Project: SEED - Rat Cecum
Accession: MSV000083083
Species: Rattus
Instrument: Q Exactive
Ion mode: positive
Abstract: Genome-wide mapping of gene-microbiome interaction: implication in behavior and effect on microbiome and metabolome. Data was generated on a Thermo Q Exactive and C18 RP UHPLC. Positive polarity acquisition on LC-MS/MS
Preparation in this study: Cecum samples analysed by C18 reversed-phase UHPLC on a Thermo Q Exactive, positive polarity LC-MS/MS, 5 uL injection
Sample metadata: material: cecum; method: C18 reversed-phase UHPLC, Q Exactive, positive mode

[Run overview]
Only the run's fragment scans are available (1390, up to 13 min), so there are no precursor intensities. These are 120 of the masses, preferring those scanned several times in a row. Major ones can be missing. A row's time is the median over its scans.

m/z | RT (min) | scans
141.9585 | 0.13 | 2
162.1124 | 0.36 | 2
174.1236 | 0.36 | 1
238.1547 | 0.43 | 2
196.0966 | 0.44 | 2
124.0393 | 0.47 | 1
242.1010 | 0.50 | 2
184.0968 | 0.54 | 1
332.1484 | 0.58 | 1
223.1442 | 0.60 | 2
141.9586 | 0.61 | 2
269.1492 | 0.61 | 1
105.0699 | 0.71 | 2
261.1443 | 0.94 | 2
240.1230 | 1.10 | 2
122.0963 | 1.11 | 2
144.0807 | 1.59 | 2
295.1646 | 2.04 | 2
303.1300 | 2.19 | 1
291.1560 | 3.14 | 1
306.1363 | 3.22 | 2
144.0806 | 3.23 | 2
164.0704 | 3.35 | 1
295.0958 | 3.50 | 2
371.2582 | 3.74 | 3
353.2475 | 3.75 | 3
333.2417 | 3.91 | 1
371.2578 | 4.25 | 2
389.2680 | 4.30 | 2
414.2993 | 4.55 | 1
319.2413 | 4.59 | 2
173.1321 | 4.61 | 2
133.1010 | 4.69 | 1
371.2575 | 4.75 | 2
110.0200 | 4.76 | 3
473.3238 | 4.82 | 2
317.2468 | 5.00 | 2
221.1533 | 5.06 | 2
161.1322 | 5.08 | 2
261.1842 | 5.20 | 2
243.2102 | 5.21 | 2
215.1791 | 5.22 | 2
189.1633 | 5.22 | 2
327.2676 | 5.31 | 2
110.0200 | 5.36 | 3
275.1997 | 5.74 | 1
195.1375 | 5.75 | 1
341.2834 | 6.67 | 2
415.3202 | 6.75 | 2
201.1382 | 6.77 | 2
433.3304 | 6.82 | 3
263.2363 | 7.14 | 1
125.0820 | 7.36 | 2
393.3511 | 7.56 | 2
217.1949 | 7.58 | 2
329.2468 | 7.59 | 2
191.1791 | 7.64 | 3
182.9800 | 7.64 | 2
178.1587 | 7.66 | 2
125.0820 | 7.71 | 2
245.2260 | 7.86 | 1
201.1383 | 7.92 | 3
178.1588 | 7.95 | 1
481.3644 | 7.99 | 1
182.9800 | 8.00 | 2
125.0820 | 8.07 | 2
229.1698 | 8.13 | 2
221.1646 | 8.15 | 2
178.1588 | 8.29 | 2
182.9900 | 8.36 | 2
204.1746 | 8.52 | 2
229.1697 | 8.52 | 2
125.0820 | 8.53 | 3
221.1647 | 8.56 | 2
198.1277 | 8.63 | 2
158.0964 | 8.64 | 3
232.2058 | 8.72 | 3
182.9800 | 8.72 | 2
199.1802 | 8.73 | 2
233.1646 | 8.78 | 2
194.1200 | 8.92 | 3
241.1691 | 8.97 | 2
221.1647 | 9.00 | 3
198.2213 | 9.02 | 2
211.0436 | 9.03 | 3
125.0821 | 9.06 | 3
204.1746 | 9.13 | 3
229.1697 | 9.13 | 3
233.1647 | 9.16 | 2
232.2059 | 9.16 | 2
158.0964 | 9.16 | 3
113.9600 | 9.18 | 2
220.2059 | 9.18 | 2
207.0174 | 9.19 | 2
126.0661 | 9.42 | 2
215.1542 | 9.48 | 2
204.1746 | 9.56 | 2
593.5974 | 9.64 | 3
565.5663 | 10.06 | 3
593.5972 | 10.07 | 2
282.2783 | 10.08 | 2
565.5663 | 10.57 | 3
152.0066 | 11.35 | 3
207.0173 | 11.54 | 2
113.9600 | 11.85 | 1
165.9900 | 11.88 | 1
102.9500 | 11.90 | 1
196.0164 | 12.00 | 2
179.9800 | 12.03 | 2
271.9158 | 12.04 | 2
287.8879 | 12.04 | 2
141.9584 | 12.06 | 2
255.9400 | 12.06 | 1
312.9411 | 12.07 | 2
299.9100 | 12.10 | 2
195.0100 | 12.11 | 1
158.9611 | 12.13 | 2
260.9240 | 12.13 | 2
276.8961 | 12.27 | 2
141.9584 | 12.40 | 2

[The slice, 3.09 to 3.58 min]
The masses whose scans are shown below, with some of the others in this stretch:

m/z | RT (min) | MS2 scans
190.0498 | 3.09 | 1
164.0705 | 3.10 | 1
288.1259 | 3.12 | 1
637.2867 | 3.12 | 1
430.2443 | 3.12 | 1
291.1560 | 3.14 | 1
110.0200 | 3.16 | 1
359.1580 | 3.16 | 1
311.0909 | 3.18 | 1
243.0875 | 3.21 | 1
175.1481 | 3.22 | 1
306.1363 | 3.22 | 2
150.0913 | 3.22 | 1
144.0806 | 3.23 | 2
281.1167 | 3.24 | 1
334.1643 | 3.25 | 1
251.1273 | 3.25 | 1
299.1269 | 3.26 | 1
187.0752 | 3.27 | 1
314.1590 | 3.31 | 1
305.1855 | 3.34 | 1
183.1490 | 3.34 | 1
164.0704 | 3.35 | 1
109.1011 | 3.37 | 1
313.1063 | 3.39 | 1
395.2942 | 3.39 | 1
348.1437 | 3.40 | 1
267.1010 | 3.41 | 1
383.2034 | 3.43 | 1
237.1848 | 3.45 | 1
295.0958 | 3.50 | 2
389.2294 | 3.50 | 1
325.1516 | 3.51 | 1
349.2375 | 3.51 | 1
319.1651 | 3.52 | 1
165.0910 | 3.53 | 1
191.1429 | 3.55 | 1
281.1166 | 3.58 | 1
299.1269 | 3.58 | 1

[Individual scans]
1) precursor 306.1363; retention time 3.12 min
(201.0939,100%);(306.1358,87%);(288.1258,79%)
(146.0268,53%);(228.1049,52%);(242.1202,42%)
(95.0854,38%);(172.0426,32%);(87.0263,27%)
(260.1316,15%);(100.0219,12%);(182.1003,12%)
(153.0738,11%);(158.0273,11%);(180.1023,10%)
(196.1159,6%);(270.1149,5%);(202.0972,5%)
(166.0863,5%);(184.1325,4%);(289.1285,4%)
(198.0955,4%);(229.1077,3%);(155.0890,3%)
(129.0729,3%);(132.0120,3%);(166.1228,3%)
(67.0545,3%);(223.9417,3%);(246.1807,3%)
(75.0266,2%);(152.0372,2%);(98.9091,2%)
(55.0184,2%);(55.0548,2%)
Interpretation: C13H24NO5S+; most likely C13H23NO5S as [M+H]+. No structure assigned. Class: Carboxylic acids and derivatives.
Fragment ions:
- 87.0263 C4H7S+
- 95.0854 C7H11+
- 100.0219 C4H6NS+
- 146.0268 C5H8NO2S+ (loss of C8H16O3)
- 153.0738 C9H13S+ (loss of C4H11NO5)
- 158.0273 C6H8NO2S+ (loss of C7H16O3)
- 166.0863 C9H12NO2+
- 172.0426 C7H10NO2S+ (loss of C6H14O3)
- 180.1023 C10H14NO2+
- 182.1003 C10H16NS+ (loss of C3H8O5)
- 184.1325 C10H18NO2+ (loss of C3H6O3S)
- 196.1159 C11H18NS+ (loss of C2H6O5)
- 201.0939 C10H17O2S+ (loss of C3H7NO3)
- 228.1049 C11H18NO2S+ (loss of C2H6O3)
- 242.1202 C12H20NO2S+ (loss of CH2O2 + H2O)
- 260.1316 C12H22NO3S+ (loss of CH2O2)
- 270.1149 C13H20NO3S+ (loss of 2 H2O)
- 288.1258 C13H22NO4S+ (loss of H2O)
- 306.1358 C13H24NO5S+ precursor

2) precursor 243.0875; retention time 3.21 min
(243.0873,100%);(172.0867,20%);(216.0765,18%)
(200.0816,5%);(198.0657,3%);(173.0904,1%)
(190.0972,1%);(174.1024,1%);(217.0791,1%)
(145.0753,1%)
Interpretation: C12H10N4O2, seen as [M+H]+. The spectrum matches lumichrome, Cc1cc2nc3[nH]c(=O)[nH]c(=O)c3nc2cc1C (MSI level 2).
Fragment ions:
- 172.0867 C10H10N3+ (loss of C2HNO2)
- 198.0657 C11H8N3O+ (loss of CH3NO)
- 200.0816 C11H10N3O+ (loss of HNCO)
- 216.0765 C11H10N3O2+ (loss of HCN)
- 243.0873 C12H11N4O2+ precursor

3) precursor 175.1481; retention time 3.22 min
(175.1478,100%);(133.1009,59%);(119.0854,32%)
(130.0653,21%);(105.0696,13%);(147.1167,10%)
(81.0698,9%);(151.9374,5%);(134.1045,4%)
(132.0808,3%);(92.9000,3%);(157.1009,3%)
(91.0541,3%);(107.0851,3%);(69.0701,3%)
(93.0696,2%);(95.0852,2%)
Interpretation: Ion formula C13H19+; adduct and structure open.
Fragment ions:
- 69.0701 C5H9+ (loss of C8H10)
- 81.0698 C6H9+ (loss of C7H10)
- 91.0541 C7H7+ (loss of C6H12)
- 93.0696 C7H9+ (loss of C6H10)
- 95.0852 C7H11+ (loss of C6H8)
- 105.0696 C8H9+ (loss of C5H10)
- 107.0851 C8H11+ (loss of C5H8)
- 119.0854 C9H11+ (loss of C4H8)
- 133.1009 C10H13+ (loss of C3H6)
- 147.1167 C11H15+ (loss of C2H4)
- 175.1478 C13H19+ precursor

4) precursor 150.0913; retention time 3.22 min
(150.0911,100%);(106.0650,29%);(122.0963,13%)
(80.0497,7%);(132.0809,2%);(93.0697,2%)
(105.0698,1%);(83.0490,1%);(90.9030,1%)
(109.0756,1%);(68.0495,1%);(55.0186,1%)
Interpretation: Ion formula C9H12NO+; adduct and structure open.
Fragment ions:
- 68.0495 C4H6N+ (loss of C5H6O)
- 80.0497 C5H6N+ (loss of C4H6O)
- 83.0490 C5H7O+ (loss of C4H5N)
- 93.0697 C7H9+ (loss of C2H3NO)
- 105.0698 C8H9+ (loss of CH3NO)
- 106.0650 C7H8N+ (loss of C2H4O)
- 122.0963 C8H12N+ (loss of CO)
- 132.0809 C9H10N+ (loss of H2O)
- 150.0911 C9H12NO+ precursor

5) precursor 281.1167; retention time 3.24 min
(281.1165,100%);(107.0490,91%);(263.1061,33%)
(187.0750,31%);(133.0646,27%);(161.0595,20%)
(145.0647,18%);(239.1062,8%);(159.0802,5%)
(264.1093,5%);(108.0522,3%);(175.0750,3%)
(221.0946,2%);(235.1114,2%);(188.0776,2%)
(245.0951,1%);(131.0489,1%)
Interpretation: Ion formula C18H17O3+; adduct and structure open.
Fragment ions:
- 107.0490 C7H7O+ (loss of C11H10O2)
- 133.0646 C9H9O+ (loss of C9H8O2)
- 145.0647 C10H9O+ (loss of C8H8O2)
- 159.0802 C11H11O+ (loss of C7H6O2)
- 161.0595 C10H9O2+ (loss of C8H8O)
- 187.0750 C12H11O2+ (loss of C6H6O)
- 239.1062 C16H15O2+ (loss of C2H2O)
- 263.1061 C18H15O2+ (loss of H2O)
- 281.1165 C18H17O3+ precursor

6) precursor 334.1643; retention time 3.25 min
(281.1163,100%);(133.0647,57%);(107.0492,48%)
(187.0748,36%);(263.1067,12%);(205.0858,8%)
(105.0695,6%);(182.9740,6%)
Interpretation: Ion formula C18H24NO5+; adduct and structure open.
Fragment ions:
- 105.0695 C8H9+
- 107.0492 C7H7O+
- 133.0647 C9H9O+
- 187.0748 C12H11O2+ (loss of C6H13NO3)
- 205.0858 C12H13O3+ (loss of C6H11NO2)
- 263.1067 C18H15O2+
- 281.1163 C18H17O3+ (loss of 2 H2O + NH3)

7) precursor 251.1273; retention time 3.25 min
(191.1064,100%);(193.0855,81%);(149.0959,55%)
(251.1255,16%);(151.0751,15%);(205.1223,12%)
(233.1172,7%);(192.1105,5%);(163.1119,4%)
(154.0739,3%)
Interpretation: C14H19O4+; most likely C14H18O4 as [M+H]+. No structure assigned.
Fragment ions:
- 149.0959 C10H13O+ (loss of C4H6O3)
- 151.0751 C9H11O2+ (loss of C5H8O2)
- 163.1119 C11H15O+ (loss of C3H4O3)
- 191.1064 C12H15O2+ (loss of C2H4O2)
- 193.0855 C11H13O3+ (loss of C3H6O)
- 205.1223 C13H17O2+ (loss of CH2O2)
- 233.1172 C14H17O3+ (loss of H2O)
- 251.1255 C14H19O4+ precursor

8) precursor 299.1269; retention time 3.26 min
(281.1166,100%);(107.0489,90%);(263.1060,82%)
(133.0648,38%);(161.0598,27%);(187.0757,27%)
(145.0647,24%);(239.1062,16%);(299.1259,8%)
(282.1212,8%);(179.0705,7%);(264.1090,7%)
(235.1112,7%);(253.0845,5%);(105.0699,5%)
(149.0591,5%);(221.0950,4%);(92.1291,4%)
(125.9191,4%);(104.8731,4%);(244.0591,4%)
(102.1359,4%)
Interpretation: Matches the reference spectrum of Enterolactone. Formula C18H18O4, ion [M+H]+, structure O=C1OCC(Cc2cccc(O)c2)C1Cc1cccc(O)c1.
Fragment ions:
- 107.0489 C7H7O+ (piece *Cc1cccc(O)c1)
- 133.0648 C9H9O+ (loss of C9H10O3)
- 145.0647 C10H9O+ (loss of C8H10O3)
- 149.0591 C9H9O2+ (loss of C9H10O2)
- 161.0598 C10H9O2+ (loss of C8H10O2)
- 179.0705 C10H11O3+ (loss of C8H8O)
- 187.0757 C12H11O2+ (loss of C6H8O2)
- 235.1112 C17H15O+ (loss of CH2O2 + H2O)
- 239.1062 C16H15O2+ (loss of C2H4O2)
- 263.1060 C18H15O2+ (loss of 2 H2O)
- 281.1166 C18H17O3+ (loss of H2O)
- 299.1259 C18H19O4+ precursor

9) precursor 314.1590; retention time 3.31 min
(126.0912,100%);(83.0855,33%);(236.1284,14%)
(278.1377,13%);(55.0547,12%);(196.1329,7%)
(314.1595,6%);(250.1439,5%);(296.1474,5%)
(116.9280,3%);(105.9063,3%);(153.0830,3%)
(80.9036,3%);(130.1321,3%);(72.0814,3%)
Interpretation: Ion formula C15H24NO6+; adduct and structure open. Class: Carboxylic acids and derivatives.
Fragment ions:
- 55.0547 C4H7+
- 83.0855 C6H11+
- 126.0912 C7H12NO+ (loss of C8H12O5)
- 196.1329 C11H18NO2+ (loss of C4H6O4)
- 236.1284 C13H18NO3+ (loss of C2H6O3)
- 250.1439 C14H20NO3+ (loss of CH2O2 + H2O)
- 278.1377 C15H20NO4+ (loss of 2 H2O)
- 314.1595 C15H24NO6+ precursor

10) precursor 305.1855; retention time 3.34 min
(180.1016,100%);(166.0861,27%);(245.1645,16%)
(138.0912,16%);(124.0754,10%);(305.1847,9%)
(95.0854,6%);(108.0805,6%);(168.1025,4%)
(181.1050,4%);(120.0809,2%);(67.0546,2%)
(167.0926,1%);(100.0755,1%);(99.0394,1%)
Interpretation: Ion formula C17H25N2O3+; adduct and structure open.
Fragment ions:
- 95.0854 C7H11+
- 108.0805 C7H10N+ (loss of C10H15NO3)
- 124.0754 C7H10NO+ (loss of C10H15NO2)
- 138.0912 C8H12NO+ (loss of C9H13NO2)
- 166.0861 C9H12NO2+ (loss of C8H13NO)
- 168.1025 C9H14NO2+ (loss of C8H11NO)
- 180.1016 C10H14NO2+ (loss of C7H11NO)
- 245.1645 C15H21N2O+ (loss of C2H4O2)
- 305.1847 C17H25N2O3+ precursor

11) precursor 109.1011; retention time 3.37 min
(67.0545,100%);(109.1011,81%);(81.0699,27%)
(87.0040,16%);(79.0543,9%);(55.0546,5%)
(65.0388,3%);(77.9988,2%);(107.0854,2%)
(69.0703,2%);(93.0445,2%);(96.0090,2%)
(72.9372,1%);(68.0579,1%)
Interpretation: Ion formula C8H13+; adduct and structure open.
Fragment ions:
- 55.0546 C4H7+ (loss of C4H6)
- 67.0545 C5H7+ (loss of C3H6)
- 79.0543 C6H7+ (loss of C2H6)
- 81.0699 C6H9+ (loss of C2H4)
- 109.1011 C8H13+ precursor

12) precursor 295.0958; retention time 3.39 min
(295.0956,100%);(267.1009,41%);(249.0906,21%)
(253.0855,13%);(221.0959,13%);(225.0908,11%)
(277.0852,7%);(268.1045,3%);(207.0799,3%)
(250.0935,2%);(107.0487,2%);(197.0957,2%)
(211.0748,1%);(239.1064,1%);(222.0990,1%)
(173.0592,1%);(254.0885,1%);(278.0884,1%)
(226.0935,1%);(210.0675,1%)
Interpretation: Ion formula C18H15O4+; adduct and structure open.
Fragment ions:
- 107.0487 C7H7O+ (loss of C11H8O3)
- 197.0957 C14H13O+ (loss of C4H2O3)
- 207.0799 C15H11O+ (loss of C3H4O3)
- 221.0959 C16H13O+ (loss of C2H2O3)
- 225.0908 C15H13O2+ (loss of C3H2O2)
- 249.0906 C17H13O2+ (loss of CH2O2)
- 253.0855 C16H13O3+ (loss of C2H2O)
- 267.1009 C17H15O3+ (loss of CO)
- 277.0852 C18H13O3+ (loss of H2O)
- 295.0956 C18H15O4+ precursor

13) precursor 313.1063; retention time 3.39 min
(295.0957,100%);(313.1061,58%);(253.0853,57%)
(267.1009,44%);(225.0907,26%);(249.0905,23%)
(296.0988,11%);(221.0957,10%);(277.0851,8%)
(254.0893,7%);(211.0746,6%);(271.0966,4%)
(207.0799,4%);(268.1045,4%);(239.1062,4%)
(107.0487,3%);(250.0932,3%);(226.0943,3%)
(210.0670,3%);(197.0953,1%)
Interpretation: C18H17O5+; most likely C18H16O5 as [M+H]+. No structure assigned.
Fragment ions:
- 211.0746 C14H11O2+ (loss of C4H6O3)
- 221.0957 C16H13O+ (loss of C2H4O4)
- 225.0907 C15H13O2+ (loss of C3H4O3)
- 249.0905 C17H13O2+ (loss of CH2O2 + H2O)
- 253.0853 C16H13O3+ (loss of C2H4O2)
- 267.1009 C17H15O3+ (loss of CH2O2)
- 271.0966 C16H15O4+ (loss of C2H2O)
- 277.0851 C18H13O3+ (loss of 2 H2O)
- 295.0957 C18H15O4+ (loss of H2O)
- 313.1061 C18H17O5+ precursor

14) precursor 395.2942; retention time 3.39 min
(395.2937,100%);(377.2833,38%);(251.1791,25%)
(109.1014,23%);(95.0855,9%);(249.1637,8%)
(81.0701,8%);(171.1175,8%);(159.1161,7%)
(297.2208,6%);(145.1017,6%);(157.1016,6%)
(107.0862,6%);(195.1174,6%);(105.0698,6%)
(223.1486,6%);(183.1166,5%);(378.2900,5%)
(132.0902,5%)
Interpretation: Ion formula C27H39O2+; adduct and structure open.
Fragment ions:
- 81.0701 C6H9+
- 95.0855 C7H11+
- 105.0698 C8H9+
- 107.0862 C8H11+
- 109.1014 C8H13+
- 145.1017 C11H13+
- 157.1016 C12H13+
- 159.1161 C12H15+
- 171.1175 C13H15+
- 183.1166 C14H15+
- 195.1174 C15H15+
- 223.1486 C17H19+ (loss of C10H20O2)
- 249.1637 C19H21+ (loss of C8H18O2)
- 251.1791 C19H23+ (loss of C8H16O2)
- 297.2208 C21H29O+ (loss of C6H10O)
- 377.2833 C27H37O+ (loss of H2O)
- 378.2900 C27H38O+•
- 395.2937 C27H39O2+ precursor

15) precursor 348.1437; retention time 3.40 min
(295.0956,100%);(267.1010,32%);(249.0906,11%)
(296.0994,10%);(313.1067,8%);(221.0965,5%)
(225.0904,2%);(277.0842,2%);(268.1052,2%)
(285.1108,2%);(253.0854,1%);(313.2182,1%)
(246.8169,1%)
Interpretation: Ion formula C18H22NO6+; adduct and structure open.
Fragment ions:
- 221.0965 C16H13O+
- 249.0906 C17H13O2+
- 267.1010 C17H15O3+
- 295.0956 C18H15O4+ (loss of 2 H2O + NH3)
- 313.1067 C18H17O5+ (loss of H2O + NH3)

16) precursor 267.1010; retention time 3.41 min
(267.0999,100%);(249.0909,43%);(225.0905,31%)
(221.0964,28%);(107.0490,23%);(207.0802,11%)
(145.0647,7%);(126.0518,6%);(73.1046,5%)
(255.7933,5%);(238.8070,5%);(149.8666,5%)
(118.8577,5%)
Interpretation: Ion formula C17H15O3+; adduct and structure open.
Fragment ions:
- 107.0490 C7H7O+ (loss of C10H8O2)
- 145.0647 C10H9O+ (loss of C7H6O2)
- 207.0802 C15H11O+ (loss of C2H4O2)
- 221.0964 C16H13O+ (loss of CH2O2)
- 225.0905 C15H13O2+ (loss of C2H2O)
- 249.0909 C17H13O2+ (loss of H2O)
- 267.0999 C17H15O3+ precursor

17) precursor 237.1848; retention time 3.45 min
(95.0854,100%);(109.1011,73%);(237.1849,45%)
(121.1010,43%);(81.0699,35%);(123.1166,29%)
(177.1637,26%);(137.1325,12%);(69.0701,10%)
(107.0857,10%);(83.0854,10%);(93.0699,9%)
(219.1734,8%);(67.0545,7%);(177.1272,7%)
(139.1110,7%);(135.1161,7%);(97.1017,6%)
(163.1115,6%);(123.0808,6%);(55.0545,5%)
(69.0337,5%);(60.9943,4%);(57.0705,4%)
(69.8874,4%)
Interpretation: Ion formula C15H25O2+; adduct and structure open.
Fragment ions:
- 55.0545 C4H7+ (loss of C11H18O2)
- 57.0705 C4H9+ (loss of C11H16O2)
- 67.0545 C5H7+ (loss of C10H18O2)
- 69.0337 C4H5O+ (loss of C11H20O)
- 69.0701 C5H9+ (loss of C10H16O2)
- 81.0699 C6H9+ (loss of C9H16O2)
- 83.0854 C6H11+ (loss of C9H14O2)
- 93.0699 C7H9+ (loss of C8H16O2)
- 95.0854 C7H11+ (loss of C8H14O2)
- 97.1017 C7H13+ (loss of C8H12O2)
- 107.0857 C8H11+ (loss of C7H14O2)
- 109.1011 C8H13+ (loss of C7H12O2)
- 121.1010 C9H13+ (loss of C6H12O2)
- 123.0808 C8H11O+ (loss of C7H14O)
- 123.1166 C9H15+ (loss of C6H10O2)
- 135.1161 C10H15+ (loss of C5H10O2)
- 137.1325 C10H17+ (loss of C5H8O2)
- 139.1110 C9H15O+ (loss of C6H10O)
- 163.1115 C11H15O+ (loss of C4H10O)
- 177.1272 C12H17O+ (loss of C3H8O)
- 177.1637 C13H21+ (loss of C2H4O2)
- 219.1734 C15H23O+ (loss of H2O)
- 237.1849 C15H25O2+ precursor

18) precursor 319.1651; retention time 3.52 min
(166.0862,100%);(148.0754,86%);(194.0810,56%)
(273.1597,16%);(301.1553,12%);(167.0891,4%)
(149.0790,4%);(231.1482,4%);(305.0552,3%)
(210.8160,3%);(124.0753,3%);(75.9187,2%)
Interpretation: C17H23N2O4+; most likely C17H22N2O4 as [M+H]+. No structure assigned.
Fragment ions:
- 148.0754 C9H10NO+ (loss of C8H13NO3)
- 166.0862 C9H12NO2+ (loss of C8H11NO2)
- 194.0810 C10H12NO3+ (loss of C7H11NO)
- 273.1597 C16H21N2O2+ (loss of CH2O2)
- 301.1553 C17H21N2O3+ (loss of H2O)

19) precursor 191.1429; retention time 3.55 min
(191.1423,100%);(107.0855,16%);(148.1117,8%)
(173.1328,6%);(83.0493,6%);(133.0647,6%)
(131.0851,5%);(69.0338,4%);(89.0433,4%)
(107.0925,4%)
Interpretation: C13H19O+; most likely C13H18O as [M+H]+. No structure assigned.
Fragment ions:
- 69.0338 C4H5O+ (loss of C9H14)
- 83.0493 C5H7O+ (loss of C8H12)
- 107.0855 C8H11+ (loss of C5H8O)
- 131.0851 C10H11+ (loss of C3H8O)
- 133.0647 C9H9O+ (loss of C4H10)
- 173.1328 C13H17+ (loss of H2O)
- 191.1423 C13H19O+ precursor
Chance of each structure for C13H18O [M+H]+:
- Damascenone, CC=CC(=O)C1=C(C)C=CCC1(C)C: 0.25
- 3-methyl-1-(3-tricyclo[3.2.1.02,4]octanyl)but-2-en-1-one, CC(C)=CC(=O)C1C2C3CCC(C3)C12: 0.11
- 3,7,9-trimethyldeca-2,4,6,8-tetraenal, CC(C)=CC(C)=CC=CC(C)=CC=O: 0.06
- 4-[(E)-but-2-enylidene]-3,5,5-trimethylcyclohex-2-en-1-one, CC=CC=C1C(C)=CC(=O)CC1(C)C: 0.06
- 6,10-dimethylundeca-3,5,7,9-tetraen-2-one, CC(=O)C=CC=C(C)C=CC=C(C)C: 0.05
- none of these: 0.47

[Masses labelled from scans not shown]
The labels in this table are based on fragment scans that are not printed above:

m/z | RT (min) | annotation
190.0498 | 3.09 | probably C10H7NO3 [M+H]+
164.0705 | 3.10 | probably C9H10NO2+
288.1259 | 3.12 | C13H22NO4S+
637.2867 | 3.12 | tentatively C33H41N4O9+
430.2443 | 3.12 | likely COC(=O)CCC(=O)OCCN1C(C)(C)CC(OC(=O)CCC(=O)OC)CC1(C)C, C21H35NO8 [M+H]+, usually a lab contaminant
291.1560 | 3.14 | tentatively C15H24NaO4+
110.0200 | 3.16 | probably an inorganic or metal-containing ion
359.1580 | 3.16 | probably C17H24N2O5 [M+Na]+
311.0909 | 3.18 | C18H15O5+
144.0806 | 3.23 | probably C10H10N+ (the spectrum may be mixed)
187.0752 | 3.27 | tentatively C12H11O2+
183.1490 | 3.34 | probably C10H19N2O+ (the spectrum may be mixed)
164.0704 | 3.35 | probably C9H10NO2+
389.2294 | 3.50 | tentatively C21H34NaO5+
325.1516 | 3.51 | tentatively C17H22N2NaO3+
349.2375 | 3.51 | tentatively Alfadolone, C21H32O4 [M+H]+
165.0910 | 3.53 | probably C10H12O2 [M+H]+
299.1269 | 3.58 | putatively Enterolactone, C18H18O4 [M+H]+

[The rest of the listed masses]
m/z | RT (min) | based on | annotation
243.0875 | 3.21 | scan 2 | putatively lumichrome, C12H10N4O2 [M+H]+
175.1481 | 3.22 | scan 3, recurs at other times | C13H19+ (perhaps background, or a peak's tail)
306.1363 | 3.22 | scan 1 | probably C13H23NO5S [M+H]+
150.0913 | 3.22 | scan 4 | C9H12NO+
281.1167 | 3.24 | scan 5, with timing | probably [M+H-H2O]+ of the molecule that gives 299.1269 (putatively Enterolactone)
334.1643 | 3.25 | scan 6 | C18H24NO5+
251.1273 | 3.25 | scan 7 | probably C14H18O4 [M+H]+
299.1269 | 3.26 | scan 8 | putatively Enterolactone, C18H18O4 [M+H]+
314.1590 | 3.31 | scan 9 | C15H24NO6+
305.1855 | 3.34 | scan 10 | C17H25N2O3+
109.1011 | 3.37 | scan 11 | C8H13+
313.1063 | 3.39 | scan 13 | probably C18H16O5 [M+H]+
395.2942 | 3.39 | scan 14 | C27H39O2+
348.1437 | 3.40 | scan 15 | C18H22NO6+
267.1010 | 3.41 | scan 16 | C17H15O3+
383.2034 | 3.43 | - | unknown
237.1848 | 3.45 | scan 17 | C15H25O2+
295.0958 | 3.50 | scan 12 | C18H15O4+
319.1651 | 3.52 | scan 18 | probably C17H22N2O4 [M+H]+
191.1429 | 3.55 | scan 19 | probably C13H18O [M+H]+
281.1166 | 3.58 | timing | probably [M+H-H2O]+ of the molecule that gives 299.1269 (putatively Enterolactone)

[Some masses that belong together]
- At 3.26 min, 2 masses probably come from one molecule, putatively Enterolactone (C18H18O4): 299.1269 [M+H]+ and 281.1167 [M+H-H2O]+.
- At 3.58 min, 2 masses probably come from one molecule, putatively Enterolactone (C18H18O4): 299.1269 [M+H]+ and 281.1166 [M+H-H2O]+.